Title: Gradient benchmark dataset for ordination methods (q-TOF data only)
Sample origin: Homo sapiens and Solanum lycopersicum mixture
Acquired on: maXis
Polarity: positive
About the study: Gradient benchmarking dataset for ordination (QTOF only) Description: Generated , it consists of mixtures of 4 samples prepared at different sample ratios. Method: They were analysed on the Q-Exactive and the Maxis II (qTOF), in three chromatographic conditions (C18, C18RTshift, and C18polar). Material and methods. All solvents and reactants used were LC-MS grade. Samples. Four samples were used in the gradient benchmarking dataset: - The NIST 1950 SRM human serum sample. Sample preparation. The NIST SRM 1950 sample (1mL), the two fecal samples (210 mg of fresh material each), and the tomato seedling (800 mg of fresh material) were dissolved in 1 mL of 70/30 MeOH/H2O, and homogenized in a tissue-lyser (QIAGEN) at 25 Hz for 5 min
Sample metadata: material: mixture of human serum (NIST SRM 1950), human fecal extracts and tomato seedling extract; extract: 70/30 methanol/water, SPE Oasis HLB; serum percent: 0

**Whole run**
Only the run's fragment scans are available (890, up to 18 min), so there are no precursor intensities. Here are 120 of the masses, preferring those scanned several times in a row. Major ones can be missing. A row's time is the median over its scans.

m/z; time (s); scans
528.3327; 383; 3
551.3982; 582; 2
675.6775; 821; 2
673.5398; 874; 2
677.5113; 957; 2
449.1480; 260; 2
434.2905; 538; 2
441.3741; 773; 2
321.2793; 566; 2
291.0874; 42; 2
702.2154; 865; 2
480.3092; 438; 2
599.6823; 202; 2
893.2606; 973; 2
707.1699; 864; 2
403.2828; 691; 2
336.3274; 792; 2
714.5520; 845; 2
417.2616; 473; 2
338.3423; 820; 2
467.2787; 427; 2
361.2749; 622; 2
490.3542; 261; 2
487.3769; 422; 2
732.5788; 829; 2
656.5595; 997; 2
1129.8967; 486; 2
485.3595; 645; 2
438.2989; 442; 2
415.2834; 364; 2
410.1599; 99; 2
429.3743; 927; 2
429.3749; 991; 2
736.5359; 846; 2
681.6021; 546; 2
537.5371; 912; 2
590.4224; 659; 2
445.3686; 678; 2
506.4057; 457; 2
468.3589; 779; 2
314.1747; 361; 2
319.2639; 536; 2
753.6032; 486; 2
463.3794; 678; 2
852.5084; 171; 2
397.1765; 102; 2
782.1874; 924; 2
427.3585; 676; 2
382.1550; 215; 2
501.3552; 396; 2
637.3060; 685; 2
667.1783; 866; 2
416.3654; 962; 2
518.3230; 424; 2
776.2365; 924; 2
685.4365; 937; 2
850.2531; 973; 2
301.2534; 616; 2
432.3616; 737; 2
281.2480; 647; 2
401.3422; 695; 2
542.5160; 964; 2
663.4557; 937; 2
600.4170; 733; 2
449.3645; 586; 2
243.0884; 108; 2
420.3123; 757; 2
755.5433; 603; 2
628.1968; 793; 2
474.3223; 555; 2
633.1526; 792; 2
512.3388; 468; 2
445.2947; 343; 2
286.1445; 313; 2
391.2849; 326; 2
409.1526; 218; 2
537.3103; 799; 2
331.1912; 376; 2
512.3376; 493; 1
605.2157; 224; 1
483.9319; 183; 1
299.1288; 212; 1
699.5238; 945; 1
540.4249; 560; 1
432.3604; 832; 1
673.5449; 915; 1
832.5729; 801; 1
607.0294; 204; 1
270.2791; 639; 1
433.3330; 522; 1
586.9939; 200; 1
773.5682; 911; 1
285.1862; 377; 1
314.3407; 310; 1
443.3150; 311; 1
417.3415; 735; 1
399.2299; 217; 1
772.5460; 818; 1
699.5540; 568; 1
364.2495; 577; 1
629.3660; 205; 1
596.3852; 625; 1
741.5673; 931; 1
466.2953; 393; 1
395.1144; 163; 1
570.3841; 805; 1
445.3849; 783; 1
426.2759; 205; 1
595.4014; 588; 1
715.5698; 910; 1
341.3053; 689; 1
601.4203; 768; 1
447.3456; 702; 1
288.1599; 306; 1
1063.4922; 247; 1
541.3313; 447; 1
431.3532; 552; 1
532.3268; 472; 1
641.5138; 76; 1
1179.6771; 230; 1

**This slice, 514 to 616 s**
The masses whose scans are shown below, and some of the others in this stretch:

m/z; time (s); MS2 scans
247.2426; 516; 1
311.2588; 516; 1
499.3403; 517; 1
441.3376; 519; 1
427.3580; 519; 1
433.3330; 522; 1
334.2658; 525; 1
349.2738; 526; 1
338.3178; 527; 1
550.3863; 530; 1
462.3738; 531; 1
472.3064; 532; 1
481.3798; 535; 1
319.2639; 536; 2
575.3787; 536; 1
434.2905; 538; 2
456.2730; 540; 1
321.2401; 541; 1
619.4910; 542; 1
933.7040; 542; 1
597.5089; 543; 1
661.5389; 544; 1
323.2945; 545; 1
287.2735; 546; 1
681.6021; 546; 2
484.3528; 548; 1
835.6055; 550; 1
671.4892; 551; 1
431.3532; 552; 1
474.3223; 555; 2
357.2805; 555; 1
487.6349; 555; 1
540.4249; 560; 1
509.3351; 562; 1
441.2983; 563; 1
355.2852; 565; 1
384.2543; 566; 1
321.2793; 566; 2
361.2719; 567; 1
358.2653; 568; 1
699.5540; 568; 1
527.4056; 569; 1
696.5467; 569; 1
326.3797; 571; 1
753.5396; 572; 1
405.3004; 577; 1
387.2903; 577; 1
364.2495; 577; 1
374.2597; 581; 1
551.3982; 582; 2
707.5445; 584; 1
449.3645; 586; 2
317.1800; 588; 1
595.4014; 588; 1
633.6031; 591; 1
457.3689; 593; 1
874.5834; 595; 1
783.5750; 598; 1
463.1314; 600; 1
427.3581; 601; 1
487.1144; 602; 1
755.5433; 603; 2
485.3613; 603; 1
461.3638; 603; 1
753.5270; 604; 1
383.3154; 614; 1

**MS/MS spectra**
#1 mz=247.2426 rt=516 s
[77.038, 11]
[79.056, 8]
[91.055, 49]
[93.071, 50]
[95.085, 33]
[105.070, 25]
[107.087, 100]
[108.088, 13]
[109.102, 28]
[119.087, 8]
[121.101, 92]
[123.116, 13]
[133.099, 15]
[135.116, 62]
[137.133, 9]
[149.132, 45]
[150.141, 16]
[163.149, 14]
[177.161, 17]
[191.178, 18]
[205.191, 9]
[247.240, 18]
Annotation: Best ion formula, uncertain: C18H31+. Possibly formed in the source.
Peaks: 91.055 = C7H7+; 93.071 = C7H9+; 95.085 = C7H11+; 105.070 = C8H9+; 107.087 = C8H11+; 109.102 = C8H13+; 121.101 = C9H13+; 135.116 = C10H15+; 137.133 = C10H17+; 149.132 = C11H17+ (loss of C7H14); 247.240 = C18H31+ precursor

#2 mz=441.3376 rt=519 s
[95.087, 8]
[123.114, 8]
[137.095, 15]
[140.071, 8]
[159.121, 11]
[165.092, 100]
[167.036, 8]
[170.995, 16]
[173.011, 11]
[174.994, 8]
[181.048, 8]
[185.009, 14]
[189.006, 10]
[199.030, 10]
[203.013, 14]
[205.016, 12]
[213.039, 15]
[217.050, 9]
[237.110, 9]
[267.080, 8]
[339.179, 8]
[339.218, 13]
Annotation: Ion C29H45O3+, likely [M+H]+ of C29H44O3; structure open.

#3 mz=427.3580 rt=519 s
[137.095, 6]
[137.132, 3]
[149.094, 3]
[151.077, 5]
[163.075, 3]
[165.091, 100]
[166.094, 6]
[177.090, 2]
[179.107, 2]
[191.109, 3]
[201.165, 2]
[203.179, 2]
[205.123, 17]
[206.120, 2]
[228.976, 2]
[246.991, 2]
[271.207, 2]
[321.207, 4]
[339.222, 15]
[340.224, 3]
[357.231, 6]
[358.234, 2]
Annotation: Ion C29H47O2+, likely [M+H]+ of C29H46O2; structure open. A better scan would help confirm this.
Peaks: 165.091 = C10H13O2+; 205.123 = C13H17O2+

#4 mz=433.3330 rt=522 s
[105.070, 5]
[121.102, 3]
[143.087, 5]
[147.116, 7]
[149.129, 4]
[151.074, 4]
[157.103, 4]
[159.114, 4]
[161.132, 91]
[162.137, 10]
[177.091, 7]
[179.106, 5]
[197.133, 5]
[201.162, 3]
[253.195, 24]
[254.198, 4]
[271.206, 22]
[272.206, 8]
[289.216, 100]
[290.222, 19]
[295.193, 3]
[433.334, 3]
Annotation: [M+H]+ of C27H44O4; probably Chlorogenin, CC1CCC2(OC1)OC1CC3C4CC(O)C5CC(O)CCC5(C)C4CCC3(C)C1C2C or a near isomer.
Peaks: 105.070 = C8H9+; 143.087 = C11H11+; 147.116 = C11H15+; 161.132 = C12H17+; 177.091 = C11H13O2+; 197.133 = C15H17+; 271.206 = C19H27O+; 289.216 = C19H29O2+; 433.334 = C27H45O4+ precursor

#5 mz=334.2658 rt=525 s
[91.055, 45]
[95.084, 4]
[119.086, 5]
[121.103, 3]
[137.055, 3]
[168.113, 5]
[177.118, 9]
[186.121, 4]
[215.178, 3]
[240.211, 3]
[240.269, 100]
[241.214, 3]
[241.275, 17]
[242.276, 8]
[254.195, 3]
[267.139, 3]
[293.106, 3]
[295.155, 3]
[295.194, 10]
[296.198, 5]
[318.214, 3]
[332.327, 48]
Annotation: By mass alone: 119.086 C9H11+, 91.055 C7H7+. Possible markers: 91.055 (benzyl or tropylium).

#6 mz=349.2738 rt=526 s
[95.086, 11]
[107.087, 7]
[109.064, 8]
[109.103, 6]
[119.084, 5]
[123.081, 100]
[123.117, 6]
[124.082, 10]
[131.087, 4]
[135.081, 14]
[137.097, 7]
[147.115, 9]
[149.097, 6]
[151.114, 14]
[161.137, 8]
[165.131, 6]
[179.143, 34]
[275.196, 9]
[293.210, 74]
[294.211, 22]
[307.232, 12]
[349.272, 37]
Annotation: Ion C22H37O3+, likely [M+H]+ of C22H36O3; structure open.
Candidates for C22H36O3 [M+H]+, with the chance of each: 0.41 CCCC=Cc1oc(CCCCCCCCCCC(=O)O)c(C)c1C; 0.59 something else
Peaks: 95.086 = C7H11+; 109.064 = C7H9O+; 123.081 = C8H11O+; 123.117 = C9H15+; 135.081 = C9H11O+; 149.097 = C10H13O+; 179.143 = C12H19O+; 293.210 = C18H29O3+ (loss of C4H8); 349.272 = C22H37O3+ precursor

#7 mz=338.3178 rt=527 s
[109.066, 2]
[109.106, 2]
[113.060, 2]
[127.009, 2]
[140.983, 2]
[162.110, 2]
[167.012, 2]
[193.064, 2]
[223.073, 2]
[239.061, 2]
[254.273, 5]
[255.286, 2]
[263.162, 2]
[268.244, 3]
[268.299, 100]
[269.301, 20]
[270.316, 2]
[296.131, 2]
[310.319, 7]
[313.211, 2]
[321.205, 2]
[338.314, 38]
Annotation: Formula candidates: C20H40N3O+ 0.17.

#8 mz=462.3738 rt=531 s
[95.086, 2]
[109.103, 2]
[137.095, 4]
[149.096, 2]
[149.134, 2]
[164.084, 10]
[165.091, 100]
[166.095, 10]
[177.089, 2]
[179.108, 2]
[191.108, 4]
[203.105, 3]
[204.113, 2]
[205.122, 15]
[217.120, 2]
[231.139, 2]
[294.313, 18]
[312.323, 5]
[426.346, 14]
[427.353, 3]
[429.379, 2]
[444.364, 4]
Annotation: Formula candidates: C25H53NO4P+ 0.48.

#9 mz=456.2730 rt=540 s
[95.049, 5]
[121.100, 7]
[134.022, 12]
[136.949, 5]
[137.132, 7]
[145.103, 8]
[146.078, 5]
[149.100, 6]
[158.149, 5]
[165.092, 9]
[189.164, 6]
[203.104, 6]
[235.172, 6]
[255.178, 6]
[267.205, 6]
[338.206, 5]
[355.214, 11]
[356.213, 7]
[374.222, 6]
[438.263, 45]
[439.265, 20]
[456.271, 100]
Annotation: Best ion formula, uncertain: C25H39NNaO5+. A better scan would help confirm this.
Peaks: 95.049 = C6H7O+; 134.022 = C5H5NNaO2+; 137.132 = C10H17+; 165.092 = C10H13O2+; 189.164 = C14H21+; 203.104 = C11H16NaO2+; 438.263 = C25H37NNaO4+ (loss of H2O); 456.271 = C25H39NNaO5+ precursor

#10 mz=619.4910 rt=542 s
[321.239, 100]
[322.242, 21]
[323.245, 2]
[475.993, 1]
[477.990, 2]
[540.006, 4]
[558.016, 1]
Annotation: Best ion formula, uncertain: C36H68NaO6+.
Peaks: 321.239 = C18H34NaO3+

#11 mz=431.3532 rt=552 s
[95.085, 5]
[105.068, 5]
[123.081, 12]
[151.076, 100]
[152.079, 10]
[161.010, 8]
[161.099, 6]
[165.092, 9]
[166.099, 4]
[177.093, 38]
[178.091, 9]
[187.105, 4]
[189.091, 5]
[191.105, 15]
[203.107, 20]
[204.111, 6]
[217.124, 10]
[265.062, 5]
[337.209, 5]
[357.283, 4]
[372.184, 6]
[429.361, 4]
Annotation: Best ion formula, uncertain: C28H47O3+. A better scan would help confirm this.
Peaks: 95.085 = C7H11+; 123.081 = C8H11O+; 151.076 = C9H11O2+; 165.092 = C10H13O2+; 189.091 = C12H13O2+; 203.107 = C13H15O2+; 217.124 = C14H17O2+

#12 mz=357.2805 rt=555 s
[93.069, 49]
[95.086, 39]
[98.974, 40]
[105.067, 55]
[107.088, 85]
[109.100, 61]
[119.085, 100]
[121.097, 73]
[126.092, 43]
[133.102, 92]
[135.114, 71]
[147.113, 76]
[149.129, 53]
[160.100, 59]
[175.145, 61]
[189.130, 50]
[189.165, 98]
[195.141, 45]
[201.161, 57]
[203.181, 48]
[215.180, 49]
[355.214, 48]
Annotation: Tentatively ChenoDeoxyCholic acid, CC(CCC(=O)O)C1CCC2C3C(O)CC4CC(O)CCC4(C)C3CCC12C or a related isomer (C24H40O4, [M+H-2H2O]+).

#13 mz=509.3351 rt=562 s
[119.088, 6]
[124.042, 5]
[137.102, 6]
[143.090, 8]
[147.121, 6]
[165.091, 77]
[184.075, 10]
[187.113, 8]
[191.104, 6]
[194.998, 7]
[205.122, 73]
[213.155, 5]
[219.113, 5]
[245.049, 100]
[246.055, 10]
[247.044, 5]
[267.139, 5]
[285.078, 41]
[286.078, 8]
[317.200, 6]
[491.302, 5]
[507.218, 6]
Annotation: Formula candidates: C24H50N2O7P+ 0.15.

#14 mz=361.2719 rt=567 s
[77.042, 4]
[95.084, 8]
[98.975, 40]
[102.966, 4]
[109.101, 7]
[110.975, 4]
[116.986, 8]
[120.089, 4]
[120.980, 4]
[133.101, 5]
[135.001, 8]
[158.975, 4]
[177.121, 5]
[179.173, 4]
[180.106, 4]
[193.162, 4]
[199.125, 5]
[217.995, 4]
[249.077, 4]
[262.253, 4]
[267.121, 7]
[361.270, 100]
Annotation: Ion formula C21H38NaO3+; adduct and structure open. Another ion of the same compound would help confirm this.

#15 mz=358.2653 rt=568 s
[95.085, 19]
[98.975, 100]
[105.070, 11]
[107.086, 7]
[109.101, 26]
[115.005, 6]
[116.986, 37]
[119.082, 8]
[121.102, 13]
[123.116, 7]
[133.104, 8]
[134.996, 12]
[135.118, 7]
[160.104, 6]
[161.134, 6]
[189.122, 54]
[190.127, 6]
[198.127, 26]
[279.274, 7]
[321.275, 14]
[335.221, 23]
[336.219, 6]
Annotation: By mass alone: 123.116 C9H15+, 121.102 C9H13+, 109.101 C8H13+, 107.086 C8H11+, 105.070 C8H9+.

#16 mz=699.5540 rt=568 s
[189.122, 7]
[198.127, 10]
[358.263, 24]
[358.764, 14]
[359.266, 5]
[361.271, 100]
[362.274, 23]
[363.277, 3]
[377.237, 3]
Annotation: Best ion formula, uncertain: C42H76NaO6+.
Peaks: 361.271 = C21H38NaO3+

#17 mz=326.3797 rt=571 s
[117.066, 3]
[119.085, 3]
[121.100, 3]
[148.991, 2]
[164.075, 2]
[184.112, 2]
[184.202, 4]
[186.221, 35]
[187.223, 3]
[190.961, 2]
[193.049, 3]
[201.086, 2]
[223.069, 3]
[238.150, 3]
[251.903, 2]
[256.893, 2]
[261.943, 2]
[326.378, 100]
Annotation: Best ion formula, uncertain: C22H48N+.
Peaks: 186.221 = C12H28N+; 326.378 = C22H48N+ precursor

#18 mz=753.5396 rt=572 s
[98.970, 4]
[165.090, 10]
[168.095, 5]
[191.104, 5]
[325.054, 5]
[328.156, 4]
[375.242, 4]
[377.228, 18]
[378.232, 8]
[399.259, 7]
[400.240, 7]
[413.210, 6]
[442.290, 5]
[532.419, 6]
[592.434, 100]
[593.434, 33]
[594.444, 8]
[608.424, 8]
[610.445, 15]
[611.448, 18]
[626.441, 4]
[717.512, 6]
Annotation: Tentatively the lipid PS 32:0 (C38H74NO10P, [M+NH4]+).
Peaks: 191.104 = C7H15N2O4+; 328.156 = C19H22NO4+; 532.419 = C29H58NO7+; 592.434 = C31H63NO7P+; 593.434 = C35H62O5P+; 610.445 = C31H65NO8P+; 626.441 = C31H65NO9P+

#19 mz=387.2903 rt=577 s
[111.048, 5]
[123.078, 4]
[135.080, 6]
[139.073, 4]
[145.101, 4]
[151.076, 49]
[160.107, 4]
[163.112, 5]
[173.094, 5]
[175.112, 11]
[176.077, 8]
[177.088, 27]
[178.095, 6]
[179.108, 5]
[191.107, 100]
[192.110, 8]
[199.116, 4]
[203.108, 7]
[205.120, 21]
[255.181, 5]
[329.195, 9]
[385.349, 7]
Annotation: Best ion formula, uncertain: C25H39O3+. A better scan would help confirm this.
Candidates, with the chance of each: 0.20 11'-Carboxy-gamma-chromanol, Cc1c(O)cc2c(c1C)OC(C)(CCCC(C)CCCC(C)CCC(=O)O)CC2 as [M+H-H2O]+; 0.05 CC(=O)C(C)CCCC(C)=CCCC1(C)CCc2c(C)c(O)c(C)c(C)c2O1 as [M+H]+; 0.75 something else
Peaks: 135.080 = C9H11O+; 145.101 = C11H13+; 151.076 = C9H11O2+; 163.112 = C11H15O+; 175.112 = C12H15O+; 191.107 = C12H15O2+; 203.108 = C13H15O2+

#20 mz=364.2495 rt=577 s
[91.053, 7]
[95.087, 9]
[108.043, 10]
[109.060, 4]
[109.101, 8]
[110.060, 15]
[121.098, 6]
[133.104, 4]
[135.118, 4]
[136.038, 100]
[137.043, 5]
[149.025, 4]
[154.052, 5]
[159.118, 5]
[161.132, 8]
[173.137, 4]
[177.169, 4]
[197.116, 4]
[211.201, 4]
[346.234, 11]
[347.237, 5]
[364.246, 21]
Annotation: Best ion formula, uncertain: C21H34NO4+. A better scan would help confirm this.

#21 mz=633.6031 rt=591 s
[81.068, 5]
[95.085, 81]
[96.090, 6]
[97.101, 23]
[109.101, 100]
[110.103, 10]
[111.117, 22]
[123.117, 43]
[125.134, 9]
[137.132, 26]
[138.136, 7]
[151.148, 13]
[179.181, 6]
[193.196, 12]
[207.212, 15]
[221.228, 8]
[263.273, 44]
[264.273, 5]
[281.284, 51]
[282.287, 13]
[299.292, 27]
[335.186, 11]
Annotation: By mass alone: 151.148 C11H19+, 137.132 C10H17+, 123.117 C9H15+, 111.117 C8H15+, 109.101 C8H13+, 97.101 C7H13+, 95.085 C7H11+.

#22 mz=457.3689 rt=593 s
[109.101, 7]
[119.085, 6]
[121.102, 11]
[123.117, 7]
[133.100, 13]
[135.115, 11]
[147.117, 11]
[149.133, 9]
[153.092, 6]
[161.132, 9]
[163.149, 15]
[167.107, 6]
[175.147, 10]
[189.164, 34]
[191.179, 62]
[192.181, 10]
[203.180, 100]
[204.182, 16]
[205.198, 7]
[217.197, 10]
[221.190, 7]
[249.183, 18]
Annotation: Tentatively Oleanolic acid, CC1(C)CCC2(C(=O)O)CCC3(C)C(=CCC4C5(C)CCC(O)C(C)(C)C5CCC43C)C2C1 or a related isomer (C30H48O3, [M+H]+).
Candidates for C30H48O3 [M+H]+, with the chance of each: 0.11 Oleanolic acid, CC1(C)CCC2(C(=O)O)CCC3(C)C(=CCC4C5(C)CCC(O)C(C)(C)C5CCC43C)C2C1; 0.11 Ursolic acid, CC1CCC2(C(=O)O)CCC3(C)C(=CCC4C5(C)CCC(O)C(C)(C)C5CCC43C)C2C1C; 0.07 Katonic acid, CC1(C(=O)O)CCC2(C)CCC3(C)C(=CCC4C5(C)CCC(O)C(C)(C)C5CCC43C)C2C1; 0.05 Ursolic acid (Malol), CC1CC(C(=O)O)C2CCC3(C)C(=CCC4C5(C)CCC(O)C(C)(C)C5CCC43C)C2C1C; 0.05 Oleanolic Acid (Caryophyllin), CC1(C)CC(C(=O)O)C2CCC3(C)C(=CCC4C5(C)CCC(O)C(C)(C)C5CCC43C)C2C1; 0.61 something else
Peaks: 109.101 = C8H13+; 119.085 = C9H11+; 121.102 = C9H13+; 123.117 = C9H15+; 147.117 = C11H15+; 149.133 = C11H17+; 153.092 = C9H13O2+; 161.132 = C12H17+; 163.149 = C12H19+; 167.107 = C10H15O2+; 189.164 = C14H21+; 191.179 = C14H23+; 203.180 = C15H23+; 221.190 = C15H25O+

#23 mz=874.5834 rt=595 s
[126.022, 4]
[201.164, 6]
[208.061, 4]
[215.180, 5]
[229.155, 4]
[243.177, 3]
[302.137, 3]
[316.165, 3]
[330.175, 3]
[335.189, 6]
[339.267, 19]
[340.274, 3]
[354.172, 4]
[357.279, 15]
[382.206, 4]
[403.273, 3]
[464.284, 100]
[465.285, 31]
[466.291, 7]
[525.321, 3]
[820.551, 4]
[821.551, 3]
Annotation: Ion C50H84NO9S+, likely [M+H]+ of C50H83NO9S; structure open. Likely class: Steroids and steroid derivatives.
Candidates for C50H83NO9S [M+H]+, with the chance of each: 0.21 CC(CCC(=O)OC1CCC2(C)C(CCC3C2CC(O)C2(C)C(C(C)CCC(=O)NCCS(=O)(=O)O)CCC32)C1)C1CCC2C3C(O)CC4CC(O)CCC4(C)C3CCC12C; 0.15 CC(CCC(=O)OC1CCC2(C)C(C1)CC(O)C1C2CCC2(C)C(C(C)CCC(=O)NCCS(=O)(=O)O)CCC12)C1CCC2C3C(O)CC4CC(O)CCC4(C)C3CCC12C; 0.04 CC(CCC(=O)OC1CCC2(C)C(CCC3C2CC(O)C2(C)C(C(C)CCC(=O)NCCS(=O)(=O)O)CCC32)C1)C1CCC2C3CCC4CC(O)CCC4(C)C3CC(O)C12C (in silico); 0.03 CC(CCC(=O)OC1CC2CC(O)CCC2(C)C2CCC3(C)C(C(C)CCC(=O)NCCS(=O)(=O)O)CCC3C12)C1CCC2C3C(O)CC4CC(O)CCC4(C)C3CCC12C; 0.57 something else
Peaks: 201.164 = C15H21+; 215.180 = C16H23+; 335.189 = C16H31O5S+; 339.267 = C24H35O+; 357.279 = C24H37O2+

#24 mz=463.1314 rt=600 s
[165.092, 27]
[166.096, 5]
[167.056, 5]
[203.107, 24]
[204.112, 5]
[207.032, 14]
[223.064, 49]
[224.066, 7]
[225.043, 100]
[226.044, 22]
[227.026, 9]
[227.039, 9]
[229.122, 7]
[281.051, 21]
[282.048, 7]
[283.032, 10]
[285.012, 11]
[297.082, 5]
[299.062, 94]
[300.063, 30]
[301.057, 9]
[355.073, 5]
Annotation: By mass alone: 165.092 C10H13O2+. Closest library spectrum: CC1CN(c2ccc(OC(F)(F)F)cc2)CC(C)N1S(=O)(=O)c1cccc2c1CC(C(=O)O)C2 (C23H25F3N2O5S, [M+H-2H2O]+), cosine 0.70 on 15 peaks; too weak to name it.

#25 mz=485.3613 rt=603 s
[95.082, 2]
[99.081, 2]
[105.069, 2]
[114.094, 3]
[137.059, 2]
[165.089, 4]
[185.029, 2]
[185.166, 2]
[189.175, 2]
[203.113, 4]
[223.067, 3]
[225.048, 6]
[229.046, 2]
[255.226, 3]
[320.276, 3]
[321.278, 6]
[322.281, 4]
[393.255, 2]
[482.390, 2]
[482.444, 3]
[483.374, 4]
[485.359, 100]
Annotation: Best ion formula, uncertain: C29H50NaO4+. Another ion of the same compound would help confirm this.

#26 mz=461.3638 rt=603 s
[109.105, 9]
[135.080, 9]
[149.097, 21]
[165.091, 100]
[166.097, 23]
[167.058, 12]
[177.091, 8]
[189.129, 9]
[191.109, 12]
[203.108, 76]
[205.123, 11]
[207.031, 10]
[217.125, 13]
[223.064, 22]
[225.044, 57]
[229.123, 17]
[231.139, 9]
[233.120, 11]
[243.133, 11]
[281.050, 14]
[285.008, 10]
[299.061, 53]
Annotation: By mass alone: 166.097 C8H12N3O+, 149.097 C10H13O+.

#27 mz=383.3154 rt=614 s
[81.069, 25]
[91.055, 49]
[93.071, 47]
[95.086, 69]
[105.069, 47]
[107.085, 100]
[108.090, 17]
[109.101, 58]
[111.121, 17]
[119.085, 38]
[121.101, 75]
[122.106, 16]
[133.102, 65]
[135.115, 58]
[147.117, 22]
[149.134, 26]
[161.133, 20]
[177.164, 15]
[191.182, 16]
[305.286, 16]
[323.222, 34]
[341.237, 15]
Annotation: By mass alone: 161.133 C12H17+, 147.117 C11H15+, 121.101 C9H13+, 109.101 C8H13+, 105.069 C8H9+, 95.086 C7H11+, 91.055 C7H7+. Possible markers: 91.055 (benzyl or tropylium).

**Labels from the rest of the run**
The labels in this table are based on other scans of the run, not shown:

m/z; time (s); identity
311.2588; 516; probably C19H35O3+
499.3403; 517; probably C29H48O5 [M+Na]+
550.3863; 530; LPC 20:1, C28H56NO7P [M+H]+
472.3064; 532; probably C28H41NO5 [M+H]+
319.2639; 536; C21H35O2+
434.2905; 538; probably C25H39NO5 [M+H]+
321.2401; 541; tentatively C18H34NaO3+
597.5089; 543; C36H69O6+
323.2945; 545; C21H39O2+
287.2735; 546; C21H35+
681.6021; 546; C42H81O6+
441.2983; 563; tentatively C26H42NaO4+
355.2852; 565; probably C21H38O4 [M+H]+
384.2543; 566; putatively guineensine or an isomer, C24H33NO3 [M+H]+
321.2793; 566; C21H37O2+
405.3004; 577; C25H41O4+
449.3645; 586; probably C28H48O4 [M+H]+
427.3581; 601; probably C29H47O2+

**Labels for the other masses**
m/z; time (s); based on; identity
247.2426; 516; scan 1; tentatively C18H31+
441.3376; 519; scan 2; probably C29H44O3 [M+H]+
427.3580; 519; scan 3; probably C29H46O2 [M+H]+
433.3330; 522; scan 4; likely Chlorogenin or an isomer, C27H44O4 [M+H]+
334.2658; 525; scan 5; unlabelled
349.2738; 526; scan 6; probably C22H36O3 [M+H]+
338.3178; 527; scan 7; unlabelled
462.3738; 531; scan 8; unlabelled
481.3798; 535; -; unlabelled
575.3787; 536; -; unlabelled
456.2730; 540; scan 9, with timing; probably [M+Na]+ of the molecule that gives 434.2905 (C25H39NO5)
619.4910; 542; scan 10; tentatively C36H68NaO6+
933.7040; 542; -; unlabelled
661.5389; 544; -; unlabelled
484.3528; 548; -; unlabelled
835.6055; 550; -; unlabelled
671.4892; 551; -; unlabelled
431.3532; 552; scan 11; tentatively C28H47O3+
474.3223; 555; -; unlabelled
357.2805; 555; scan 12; tentatively ChenoDeoxyCholic acid or an isomer, C24H40O4 [M+H-2H2O]+
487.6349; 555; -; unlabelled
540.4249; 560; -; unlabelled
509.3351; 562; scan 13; unlabelled
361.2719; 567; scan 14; probably C21H38NaO3+
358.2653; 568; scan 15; unlabelled
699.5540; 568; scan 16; tentatively C42H76NaO6+
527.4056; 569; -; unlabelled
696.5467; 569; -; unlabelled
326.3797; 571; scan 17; tentatively C22H48N+
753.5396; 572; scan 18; tentatively PS 32:0, C38H74NO10P [M+NH4]+
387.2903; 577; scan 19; tentatively C25H39O3+
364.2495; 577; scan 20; tentatively C21H34NO4+
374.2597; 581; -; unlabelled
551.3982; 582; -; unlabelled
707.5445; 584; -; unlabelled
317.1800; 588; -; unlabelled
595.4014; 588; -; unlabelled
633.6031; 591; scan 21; unlabelled
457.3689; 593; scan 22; tentatively Oleanolic acid or an isomer, C30H48O3 [M+H]+
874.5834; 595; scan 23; probably C50H83NO9S [M+H]+
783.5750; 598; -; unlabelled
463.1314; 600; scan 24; unlabelled
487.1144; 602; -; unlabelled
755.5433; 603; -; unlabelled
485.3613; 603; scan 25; tentatively C29H50NaO4+
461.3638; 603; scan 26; unlabelled
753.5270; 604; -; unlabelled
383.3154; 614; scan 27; unlabelled

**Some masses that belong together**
- At 538 s, 2 masses probably come from one molecule, C25H39NO5: 434.2905 [M+H]+ and 456.2730 [M+Na]+.